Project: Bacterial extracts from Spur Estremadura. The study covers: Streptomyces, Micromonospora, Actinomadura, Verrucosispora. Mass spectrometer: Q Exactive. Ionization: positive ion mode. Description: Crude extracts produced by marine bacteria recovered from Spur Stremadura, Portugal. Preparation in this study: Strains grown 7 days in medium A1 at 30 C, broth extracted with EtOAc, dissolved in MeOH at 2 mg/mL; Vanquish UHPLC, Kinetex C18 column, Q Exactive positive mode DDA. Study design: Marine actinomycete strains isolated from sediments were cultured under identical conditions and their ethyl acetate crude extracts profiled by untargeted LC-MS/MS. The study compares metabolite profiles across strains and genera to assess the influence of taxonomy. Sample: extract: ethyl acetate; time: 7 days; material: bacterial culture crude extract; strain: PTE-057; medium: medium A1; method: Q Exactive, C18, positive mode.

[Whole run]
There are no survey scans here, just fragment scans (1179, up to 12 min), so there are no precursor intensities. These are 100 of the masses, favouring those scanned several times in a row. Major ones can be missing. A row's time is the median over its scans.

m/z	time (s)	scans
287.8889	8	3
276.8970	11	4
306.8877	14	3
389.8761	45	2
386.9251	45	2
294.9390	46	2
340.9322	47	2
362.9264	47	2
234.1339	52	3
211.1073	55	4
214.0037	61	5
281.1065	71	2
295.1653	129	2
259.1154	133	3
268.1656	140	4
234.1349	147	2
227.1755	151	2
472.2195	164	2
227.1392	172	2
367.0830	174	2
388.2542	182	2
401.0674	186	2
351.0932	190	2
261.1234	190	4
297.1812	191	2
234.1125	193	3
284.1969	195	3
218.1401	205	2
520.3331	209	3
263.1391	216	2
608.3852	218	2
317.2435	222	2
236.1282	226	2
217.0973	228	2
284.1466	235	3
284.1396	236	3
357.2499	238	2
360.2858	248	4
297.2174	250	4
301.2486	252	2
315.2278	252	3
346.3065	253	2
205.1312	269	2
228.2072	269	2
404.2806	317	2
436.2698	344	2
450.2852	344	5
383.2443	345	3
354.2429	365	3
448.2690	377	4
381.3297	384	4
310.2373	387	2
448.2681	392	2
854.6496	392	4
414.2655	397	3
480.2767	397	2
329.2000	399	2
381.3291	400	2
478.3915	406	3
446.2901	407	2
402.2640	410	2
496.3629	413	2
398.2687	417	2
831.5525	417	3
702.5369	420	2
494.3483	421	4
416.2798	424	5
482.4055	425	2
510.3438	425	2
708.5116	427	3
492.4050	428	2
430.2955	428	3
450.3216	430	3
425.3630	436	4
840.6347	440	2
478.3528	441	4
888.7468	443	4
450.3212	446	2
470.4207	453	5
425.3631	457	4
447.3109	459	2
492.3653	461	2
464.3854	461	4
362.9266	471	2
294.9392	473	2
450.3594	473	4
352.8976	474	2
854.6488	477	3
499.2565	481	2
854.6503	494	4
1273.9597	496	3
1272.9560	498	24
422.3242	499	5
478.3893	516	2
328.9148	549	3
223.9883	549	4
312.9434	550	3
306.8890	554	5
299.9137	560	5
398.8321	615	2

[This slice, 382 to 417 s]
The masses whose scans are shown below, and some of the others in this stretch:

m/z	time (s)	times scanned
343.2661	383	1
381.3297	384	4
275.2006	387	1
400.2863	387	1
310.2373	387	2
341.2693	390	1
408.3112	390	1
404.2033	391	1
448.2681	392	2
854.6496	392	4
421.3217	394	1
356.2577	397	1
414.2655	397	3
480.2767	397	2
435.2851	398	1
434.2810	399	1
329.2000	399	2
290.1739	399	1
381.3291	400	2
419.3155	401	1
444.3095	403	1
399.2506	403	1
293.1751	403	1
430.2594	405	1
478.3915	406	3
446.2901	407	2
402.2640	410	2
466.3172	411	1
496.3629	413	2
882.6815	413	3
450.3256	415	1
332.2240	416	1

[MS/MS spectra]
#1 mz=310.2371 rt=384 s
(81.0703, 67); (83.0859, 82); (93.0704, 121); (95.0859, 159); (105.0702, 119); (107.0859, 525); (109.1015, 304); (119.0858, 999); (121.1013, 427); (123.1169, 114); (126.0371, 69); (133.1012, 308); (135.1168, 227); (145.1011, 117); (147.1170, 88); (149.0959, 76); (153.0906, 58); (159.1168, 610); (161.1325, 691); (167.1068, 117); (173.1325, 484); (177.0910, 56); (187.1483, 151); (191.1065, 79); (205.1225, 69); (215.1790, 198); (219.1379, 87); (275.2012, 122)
Ion formula C18H32NO3+; adduct and structure open.
Annotated peaks:
  275.2012: C18H27O2+ (loss of H2O + NH3)
  215.1790: C16H23+
  167.1068: C10H15O2+
  161.1325: C12H17+
  159.1168: C12H15+
  153.0906: C9H13O2+
  149.0959: C10H13O+
  147.1170: C11H15+
  145.1011: C11H13+
  135.1168: C10H15+
  133.1012: C10H13+
  123.1169: C9H15+
  121.1013: C9H13+
  119.0858: C9H11+
  109.1015: C8H13+
  107.0859: C8H11+
  105.0702: C8H9+
  95.0859: C7H11+
  93.0704: C7H9+
  83.0859: C6H11+
  81.0703: C6H9+

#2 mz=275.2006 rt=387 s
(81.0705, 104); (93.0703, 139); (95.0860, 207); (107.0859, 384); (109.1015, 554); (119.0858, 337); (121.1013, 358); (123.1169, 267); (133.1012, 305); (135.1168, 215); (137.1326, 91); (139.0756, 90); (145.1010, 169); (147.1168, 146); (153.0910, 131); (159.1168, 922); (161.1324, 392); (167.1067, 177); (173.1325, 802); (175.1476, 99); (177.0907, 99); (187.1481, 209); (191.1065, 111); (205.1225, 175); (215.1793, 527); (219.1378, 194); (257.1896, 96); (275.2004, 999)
Ion formula C18H27O2+; adduct and structure open.
Annotated peaks:
  275.2004: C18H27O2+ precursor
  257.1896: C18H25O+ (loss of H2O)
  219.1378: C14H19O2+ (loss of C4H8)
  215.1793: C16H23+ (loss of C2H4O2)
  205.1225: C13H17O2+ (loss of C5H10)
  191.1065: C12H15O2+ (loss of C6H12)
  187.1481: C14H19+ (loss of C4H8O2)
  177.0907: C11H13O2+ (loss of C7H14)
  175.1476: C13H19+
  173.1325: C13H17+
  167.1067: C10H15O2+
  161.1324: C12H17+
  159.1168: C12H15+
  153.0910: C9H13O2+
  147.1168: C11H15+
  145.1010: C11H13+
  139.0756: C8H11O2+
  137.1326: C10H17+
  135.1168: C10H15+
  133.1012: C10H13+
  123.1169: C9H15+
  121.1013: C9H13+
  119.0858: C9H11+
  109.1015: C8H13+
  107.0859: C8H11+
  95.0860: C7H11+
  93.0703: C7H9+
  81.0705: C6H9+

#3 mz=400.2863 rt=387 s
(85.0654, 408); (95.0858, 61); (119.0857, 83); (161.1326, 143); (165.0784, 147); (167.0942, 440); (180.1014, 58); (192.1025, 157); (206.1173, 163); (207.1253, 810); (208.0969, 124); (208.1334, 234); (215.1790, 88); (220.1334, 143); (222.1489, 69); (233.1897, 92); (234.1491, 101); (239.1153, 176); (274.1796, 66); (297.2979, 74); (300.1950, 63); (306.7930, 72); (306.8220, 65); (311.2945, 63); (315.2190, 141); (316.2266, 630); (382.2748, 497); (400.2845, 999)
Ion C25H38NO3+, likely [M+H]+ of C25H37NO3; structure open. Class: Prenol lipids.
Annotated peaks:
  400.2845: C25H38NO3+ precursor
  382.2748: C25H36NO2+ (loss of H2O)
  316.2266: C20H30NO2+ (loss of C5H8O)
  315.2190: C20H29NO2+•
  300.1950: C19H26NO2+
  274.1796: C17H24NO2+
  234.1491: C14H20NO2+
  233.1897: C16H25O+
  222.1489: C13H20NO2+
  220.1334: C13H18NO2+
  215.1790: C16H23+
  208.1334: C12H18NO2+
  208.0969: C11H14NO3+
  207.1253: C12H17NO2+•
  206.1173: C12H16NO2+
  192.1025: C11H14NO2+
  180.1014: C10H14NO2+
  167.0942: C9H13NO2+•
  165.0784: C9H11NO2+•
  161.1326: C12H17+
  119.0857: C9H11+
  95.0858: C7H11+
  85.0654: C5H9O+

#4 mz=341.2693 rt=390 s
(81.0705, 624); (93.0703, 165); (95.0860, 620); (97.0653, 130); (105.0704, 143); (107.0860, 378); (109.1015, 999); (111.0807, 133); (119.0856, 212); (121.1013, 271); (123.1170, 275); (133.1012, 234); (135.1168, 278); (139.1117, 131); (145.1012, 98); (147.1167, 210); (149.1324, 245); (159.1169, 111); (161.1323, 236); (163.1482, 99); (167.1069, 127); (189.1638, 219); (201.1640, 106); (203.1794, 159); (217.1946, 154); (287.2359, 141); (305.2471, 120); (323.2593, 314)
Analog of FA 20:2; mass difference +31.9898, +O2. Formula C20H36O4, [M+H]+. Suggests two more oxygens. The scaffold is a hypothesis.
Annotated peaks:
  323.2593: C20H35O3+ (loss of H2O)
  305.2471: C20H33O2+ (loss of 2 H2O)
  167.1069: C10H15O2+
  163.1482: C12H19+
  161.1323: C12H17+
  149.1324: C11H17+
  147.1167: C11H15+
  135.1168: C10H15+
  133.1012: C10H13+
  123.1170: C9H15+
  121.1013: C9H13+
  119.0856: C9H11+
  111.0807: C7H11O+
  109.1015: C8H13+
  107.0860: C8H11+
  105.0704: C8H9+
  97.0653: C6H9O+
  95.0860: C7H11+
  93.0703: C7H9+
  81.0705: C6H9+

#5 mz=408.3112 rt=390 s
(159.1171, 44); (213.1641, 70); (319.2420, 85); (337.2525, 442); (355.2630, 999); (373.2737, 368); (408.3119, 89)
Ion C24H42NO4+, likely [M+NH4]+ of C24H38O4; structure open. Class: Steroids and steroid derivatives.
Annotated peaks:
  408.3119: C24H42NO4+ precursor
  373.2737: C24H37O3+ (loss of H2O + NH3)
  355.2630: C24H35O2+ (loss of 2 H2O + NH3)
  337.2525: C24H33O+
  319.2420: C24H31+
  213.1641: C16H21+
  159.1171: C12H15+
Candidates for C24H38O4 [M+NH4]+, with the chance of each:
  12alpha-hydroxy-3-oxo-5beta-cholan-24-oate, CC(CCC(=O)O)C1CCC2C3CCC4CC(=O)CCC4(C)C3CC(O)C12C (0.28)
  7alpha-hydroxy-3-oxo-5beta-cholan-24-oate, CC(CCC(=O)O)C1CCC2C3C(O)CC4CC(=O)CCC4(C)C3CCC12C (0.21)
  CC(CCC(=O)O)C1CCC2C3CC(=O)C4CC(O)CCC4(C)C3CCC12C (0.03)
  something else (0.48)

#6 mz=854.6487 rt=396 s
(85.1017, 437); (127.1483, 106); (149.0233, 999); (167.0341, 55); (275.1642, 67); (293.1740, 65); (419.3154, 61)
Ion C52H88NO8+, likely [2M+NH4]+ of C26H42O4; structure open. Class: Benzene and substituted derivatives. This ion alone may not settle the call.
Annotated peaks:
  419.3154: C26H43O4+
  293.1740: C17H25O4+
  275.1642: C17H23O3+
  167.0341: C8H7O4+
  149.0233: C8H5O3+
  127.1483: C9H19+
  85.1017: C6H13+

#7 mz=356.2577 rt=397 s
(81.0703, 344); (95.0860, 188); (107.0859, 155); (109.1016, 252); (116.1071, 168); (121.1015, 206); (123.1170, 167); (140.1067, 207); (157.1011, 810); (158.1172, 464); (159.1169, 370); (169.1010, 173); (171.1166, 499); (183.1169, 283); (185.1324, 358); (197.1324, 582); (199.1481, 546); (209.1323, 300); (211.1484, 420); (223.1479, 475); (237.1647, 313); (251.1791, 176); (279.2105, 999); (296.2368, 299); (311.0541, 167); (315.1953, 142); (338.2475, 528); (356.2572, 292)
The ion is best explained as C23H34NO2+.
Annotated peaks:
  356.2572: C23H34NO2+ precursor
  338.2475: C23H32NO+ (loss of H2O)
  296.2368: C21H30N+ (loss of C2H4O2)
  279.2105: C21H27+ (loss of C2H7NO2)
  251.1791: C19H23+
  237.1647: C18H21+
  223.1479: C17H19+
  211.1484: C16H19+
  209.1323: C16H17+
  199.1481: C15H19+
  197.1324: C15H17+
  185.1324: C14H17+
  183.1169: C14H15+
  171.1166: C13H15+
  169.1010: C13H13+
  159.1169: C12H15+
  158.1172: C8H16NO2+
  157.1011: C12H13+
  140.1067: C8H14NO+
  123.1170: C9H15+
  121.1015: C9H13+
  116.1071: C6H14NO+
  109.1016: C8H13+
  107.0859: C8H11+
  95.0860: C7H11+
  81.0703: C6H9+

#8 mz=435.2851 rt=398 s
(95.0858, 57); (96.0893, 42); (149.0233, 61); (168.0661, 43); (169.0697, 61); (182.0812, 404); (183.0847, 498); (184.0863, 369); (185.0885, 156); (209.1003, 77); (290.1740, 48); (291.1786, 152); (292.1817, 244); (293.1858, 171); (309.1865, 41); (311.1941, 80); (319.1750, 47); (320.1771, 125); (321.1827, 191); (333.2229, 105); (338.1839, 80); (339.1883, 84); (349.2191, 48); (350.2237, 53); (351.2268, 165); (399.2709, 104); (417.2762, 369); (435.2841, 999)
Mass differences fit H2O to 417.2762. Low-mass fragments fit 168.0661 C8H10NO3+, 95.0858 C7H11+. Formula: undetermined. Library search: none.

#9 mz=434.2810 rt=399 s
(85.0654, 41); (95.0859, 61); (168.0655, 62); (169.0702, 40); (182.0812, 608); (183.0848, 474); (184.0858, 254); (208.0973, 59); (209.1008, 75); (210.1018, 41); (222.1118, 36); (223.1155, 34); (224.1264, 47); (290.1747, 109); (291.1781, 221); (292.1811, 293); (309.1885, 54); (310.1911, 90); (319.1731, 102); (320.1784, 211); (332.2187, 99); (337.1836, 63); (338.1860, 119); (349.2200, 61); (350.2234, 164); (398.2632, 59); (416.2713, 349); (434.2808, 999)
Tentative composition C25H38NO5+. The selected precursor is its M+2 isotope peak.

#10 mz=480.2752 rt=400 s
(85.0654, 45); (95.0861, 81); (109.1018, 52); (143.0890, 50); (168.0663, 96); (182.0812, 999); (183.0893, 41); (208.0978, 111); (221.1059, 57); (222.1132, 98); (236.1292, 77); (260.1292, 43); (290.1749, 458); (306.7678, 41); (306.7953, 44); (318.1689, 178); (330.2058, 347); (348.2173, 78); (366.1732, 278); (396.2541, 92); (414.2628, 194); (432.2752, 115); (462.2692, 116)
Candidate ion formulas, none certain: C29H38NO5+ 0.67. The first would be C29H37NO5 as [M+H]+. Assuming C29H38NO5+: fragments: 414.2628 C25H36NO4+, 396.2541 C25H34NO3+, 348.2173 C20H30NO4+, 330.2058 C20H28NO3+, 318.1689 C18H24NO4+, 290.1749 C17H24NO3+, 260.1292 C15H18NO3+, 236.1292 C13H18NO3+, 222.1132 C12H16NO3+, 208.0978 C11H14NO3+, 182.0812 C9H12NO3+, 168.0663 C8H10NO3+, 109.1018 C8H13+, 95.0861 C7H11+, 85.0654 C5H9O+. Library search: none.

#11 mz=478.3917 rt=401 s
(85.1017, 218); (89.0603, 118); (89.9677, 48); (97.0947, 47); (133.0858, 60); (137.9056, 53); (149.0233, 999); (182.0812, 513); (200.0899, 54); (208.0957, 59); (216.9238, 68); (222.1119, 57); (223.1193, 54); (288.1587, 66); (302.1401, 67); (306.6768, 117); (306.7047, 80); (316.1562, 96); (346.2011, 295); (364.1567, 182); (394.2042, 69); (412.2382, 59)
Ion formula C29H52NO4+; adduct and structure open. Class: Benzene and substituted derivatives. A better scan would help confirm this.
Annotated peaks:
  222.1119: C12H16NO3+
  182.0812: C9H12NO3+
  149.0233: C8H5O3+
  85.1017: C6H13+

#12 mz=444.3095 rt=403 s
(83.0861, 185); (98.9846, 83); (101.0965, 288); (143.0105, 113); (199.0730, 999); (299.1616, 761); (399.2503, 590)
Ion C20H47NO7P+, likely [M+NH4]+ of C20H43O7P; structure open.
Annotated peaks:
  399.2503: C18H40O7P+ (loss of C2H7N)
  299.1616: C12H28O6P+
  199.0730: C6H16O5P+
  143.0105: C2H8O5P+
  101.0965: C6H13O+
  98.9846: H4O4P+
  83.0861: C6H11+
Candidates for C20H43O7P [M+NH4]+, with the chance of each:
  CCCCCCOCCOP(=O)(OCCOCCCC)OCCOCCCC (in silico) (0.10)
  something else (0.90)

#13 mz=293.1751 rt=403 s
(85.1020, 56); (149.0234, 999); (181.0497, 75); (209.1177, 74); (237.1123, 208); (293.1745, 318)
Ion C17H25O4+, likely [M+H]+ of C17H24O4; structure open.
Annotated peaks:
  293.1745: C17H25O4+ precursor
  237.1123: C13H17O4+ (loss of C4H8)
  209.1177: C12H17O3+ (loss of C5H8O)
  181.0497: C9H9O4+
  149.0234: C8H5O3+
  85.1020: C6H13+

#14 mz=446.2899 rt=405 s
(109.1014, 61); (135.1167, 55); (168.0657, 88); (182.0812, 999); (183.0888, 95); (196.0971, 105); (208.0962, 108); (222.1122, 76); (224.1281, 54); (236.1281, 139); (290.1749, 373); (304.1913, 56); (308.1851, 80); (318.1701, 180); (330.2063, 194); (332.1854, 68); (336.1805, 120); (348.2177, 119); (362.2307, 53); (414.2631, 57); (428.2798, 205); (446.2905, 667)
Ion formula C26H40NO5+; adduct and structure open.
Annotated peaks:
  446.2905: C26H40NO5+ precursor
  428.2798: C26H38NO4+ (loss of H2O)
  414.2631: C25H36NO4+ (loss of CH4O)
  348.2177: C20H30NO4+ (loss of C6H10O)
  336.1805: C18H26NO5+
  332.1854: C19H26NO4+
  330.2063: C20H28NO3+
  318.1701: C18H24NO4+
  308.1851: C17H26NO4+
  304.1913: C18H26NO3+
  290.1749: C17H24NO3+
  236.1281: C13H18NO3+
  224.1281: C12H18NO3+
  222.1122: C12H16NO3+
  208.0962: C11H14NO3+
  196.0971: C10H14NO3+
  182.0812: C9H12NO3+
  168.0657: C8H10NO3+
  135.1167: C10H15+
  109.1014: C8H13+

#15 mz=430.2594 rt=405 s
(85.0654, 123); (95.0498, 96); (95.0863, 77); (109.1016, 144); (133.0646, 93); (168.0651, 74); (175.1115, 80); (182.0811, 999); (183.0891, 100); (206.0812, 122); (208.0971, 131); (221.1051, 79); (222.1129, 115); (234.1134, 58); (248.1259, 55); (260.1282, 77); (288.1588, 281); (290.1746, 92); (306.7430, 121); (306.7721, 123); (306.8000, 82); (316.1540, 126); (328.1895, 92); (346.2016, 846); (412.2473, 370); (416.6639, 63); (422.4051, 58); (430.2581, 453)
Ion formula C25H36NO5+; adduct and structure open. Class: Prenol lipids.
Annotated peaks:
  430.2581: C25H36NO5+ precursor
  412.2473: C25H34NO4+ (loss of H2O)
  346.2016: C20H28NO4+ (loss of C5H8O)
  316.1540: C18H22NO4+
  290.1746: C17H24NO3+
  288.1588: C17H22NO3+
  260.1282: C15H18NO3+
  234.1134: C13H16NO3+
  222.1129: C12H16NO3+
  208.0971: C11H14NO3+
  206.0812: C11H12NO3+
  183.0891: C9H13NO3+•
  182.0811: C9H12NO3+
  175.1115: C12H15O+
  168.0651: C8H10NO3+
  133.0646: C9H9O+
  109.1016: C8H13+
  95.0863: C7H11+
  95.0498: C6H7O+
  85.0654: C5H9O+

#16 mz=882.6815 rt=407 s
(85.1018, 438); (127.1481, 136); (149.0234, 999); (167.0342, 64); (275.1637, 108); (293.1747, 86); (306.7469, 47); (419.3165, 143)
Low-mass fragments fit 127.1481 C9H19+, 85.1018 C6H13+. Formula: undetermined. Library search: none.

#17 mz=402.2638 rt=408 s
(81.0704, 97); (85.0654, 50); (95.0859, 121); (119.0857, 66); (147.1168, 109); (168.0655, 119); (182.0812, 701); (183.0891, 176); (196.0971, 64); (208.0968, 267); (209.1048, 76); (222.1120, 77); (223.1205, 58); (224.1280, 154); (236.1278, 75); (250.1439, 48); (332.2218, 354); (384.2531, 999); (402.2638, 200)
[M+H]+ of C24H35NO4; a weak lead is 7-demethylpiericidin a1, CC=C(C)C(O)C(C)C=CC=CCC(C)=CCc1[nH]c(OC)c(OC)c(=O)c1C or something close to it.
Annotated peaks:
  402.2638: C24H36NO4+ precursor
  384.2531: C24H34NO3+ (loss of H2O)
  332.2218: C20H30NO3+ (loss of C4H6O)
  250.1439: C14H20NO3+
  236.1278: C13H18NO3+
  224.1280: C12H18NO3+
  222.1120: C12H16NO3+
  208.0968: C11H14NO3+
  196.0971: C10H14NO3+
  183.0891: C9H13NO3+•
  182.0812: C9H12NO3+
  168.0655: C8H10NO3+
  147.1168: C11H15+
  119.0857: C9H11+
  95.0859: C7H11+
  85.0654: C5H9O+
  81.0704: C6H9+
Candidates for C24H35NO4 [M+H]+, with the chance of each:
  7-demethylpiericidin a1, CC=C(C)C(O)C(C)C=CC=CCC(C)=CCc1[nH]c(OC)c(OC)c(=O)c1C (0.13)
  9'-Demethyl-piericidin A1, CC=C(C)C(O)CC=C(C)C=CCC(C)=CCc1[nH]c(OC)c(OC)c(=O)c1C (0.04)
  something else (0.83)

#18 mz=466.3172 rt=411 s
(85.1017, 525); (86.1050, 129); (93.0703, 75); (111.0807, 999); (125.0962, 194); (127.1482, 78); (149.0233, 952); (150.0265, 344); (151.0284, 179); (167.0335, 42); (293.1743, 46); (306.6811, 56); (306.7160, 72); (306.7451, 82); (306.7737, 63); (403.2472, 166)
Ion C26H44NO6+, likely [M+NH4]+ of C26H40O6; structure open.
Annotated peaks:
  403.2472: C24H35O5+
  293.1743: C17H25O4+
  167.0335: C8H7O4+
  149.0233: C8H5O3+
  127.1482: C9H19+
  125.0962: C8H13O+
  111.0807: C7H11O+
  93.0703: C7H9+
  85.1017: C6H13+

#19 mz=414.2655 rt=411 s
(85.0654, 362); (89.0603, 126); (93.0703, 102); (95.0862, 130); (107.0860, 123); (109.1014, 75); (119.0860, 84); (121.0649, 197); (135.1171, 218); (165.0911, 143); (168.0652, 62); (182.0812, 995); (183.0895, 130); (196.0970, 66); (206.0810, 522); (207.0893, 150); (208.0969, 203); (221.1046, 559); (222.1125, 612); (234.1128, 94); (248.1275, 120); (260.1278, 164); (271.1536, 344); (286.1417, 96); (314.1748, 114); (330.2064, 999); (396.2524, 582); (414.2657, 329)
Ion C25H36NO4+, likely [M+H]+ of C25H35NO4; structure open. Class: Prenol lipids.
Annotated peaks:
  414.2657: C25H36NO4+ precursor
  396.2524: C25H34NO3+ (loss of H2O)
  330.2064: C20H28NO3+ (loss of C5H8O)
  314.1748: C19H24NO3+
  260.1278: C15H18NO3+
  248.1275: C14H18NO3+
  234.1128: C13H16NO3+
  222.1125: C12H16NO3+
  221.1046: C12H15NO3+•
  208.0969: C11H14NO3+
  207.0893: C11H13NO3+•
  206.0810: C11H12NO3+
  196.0970: C10H14NO3+
  183.0895: C9H13NO3+•
  182.0812: C9H12NO3+
  168.0652: C8H10NO3+
  165.0911: C10H13O2+
  135.1171: C10H15+
  121.0649: C8H9O+
  119.0860: C9H11+
  109.1014: C8H13+
  107.0860: C8H11+
  95.0862: C7H11+
  93.0703: C7H9+
  85.0654: C5H9O+

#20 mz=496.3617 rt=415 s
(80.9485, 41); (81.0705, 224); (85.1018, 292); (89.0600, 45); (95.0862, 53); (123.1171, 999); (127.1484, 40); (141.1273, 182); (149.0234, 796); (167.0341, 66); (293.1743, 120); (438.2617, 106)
Tentative composition C28H50NO6+. A better scan would help confirm this.
Annotated peaks:
  293.1743: C17H25O4+
  167.0341: C8H7O4+
  149.0234: C8H5O3+
  141.1273: C9H17O+
  127.1484: C9H19+
  123.1171: C9H15+
  95.0862: C7H11+
  85.1018: C6H13+
  81.0705: C6H9+

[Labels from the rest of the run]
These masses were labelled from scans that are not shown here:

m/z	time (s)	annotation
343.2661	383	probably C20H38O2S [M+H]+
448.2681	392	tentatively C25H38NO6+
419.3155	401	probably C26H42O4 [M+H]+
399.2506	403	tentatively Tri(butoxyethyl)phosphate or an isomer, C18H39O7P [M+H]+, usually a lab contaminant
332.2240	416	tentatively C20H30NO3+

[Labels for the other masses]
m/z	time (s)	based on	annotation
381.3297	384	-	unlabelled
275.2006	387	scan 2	C18H27O2+
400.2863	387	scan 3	probably C25H37NO3 [M+H]+
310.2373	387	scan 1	C18H32NO3+
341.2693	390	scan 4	probably C20H36O4 [M+H]+
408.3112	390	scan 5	probably C24H38O4 [M+NH4]+
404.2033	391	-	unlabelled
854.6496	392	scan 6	probably C26H42O4 [2M+NH4]+
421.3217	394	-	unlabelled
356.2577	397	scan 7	C23H34NO2+
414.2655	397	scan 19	probably C25H35NO4 [M+H]+
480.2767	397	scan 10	unlabelled
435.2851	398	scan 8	unlabelled
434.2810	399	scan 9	perhaps an isotope peak of C25H38NO5+
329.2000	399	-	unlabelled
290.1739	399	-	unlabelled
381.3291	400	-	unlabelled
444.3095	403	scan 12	probably C20H43O7P [M+NH4]+
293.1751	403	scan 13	probably C17H24O4 [M+H]+
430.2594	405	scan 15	C25H36NO5+
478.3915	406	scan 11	probably C29H52NO4+
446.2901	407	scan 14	C26H40NO5+
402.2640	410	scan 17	tentatively 7-demethylpiericidin a1 or an isomer, C24H35NO4 [M+H]+
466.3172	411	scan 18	probably C26H40O6 [M+NH4]+
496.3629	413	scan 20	tentatively C28H50NO6+
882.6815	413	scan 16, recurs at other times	unlabelled (perhaps background, or a peak's tail)
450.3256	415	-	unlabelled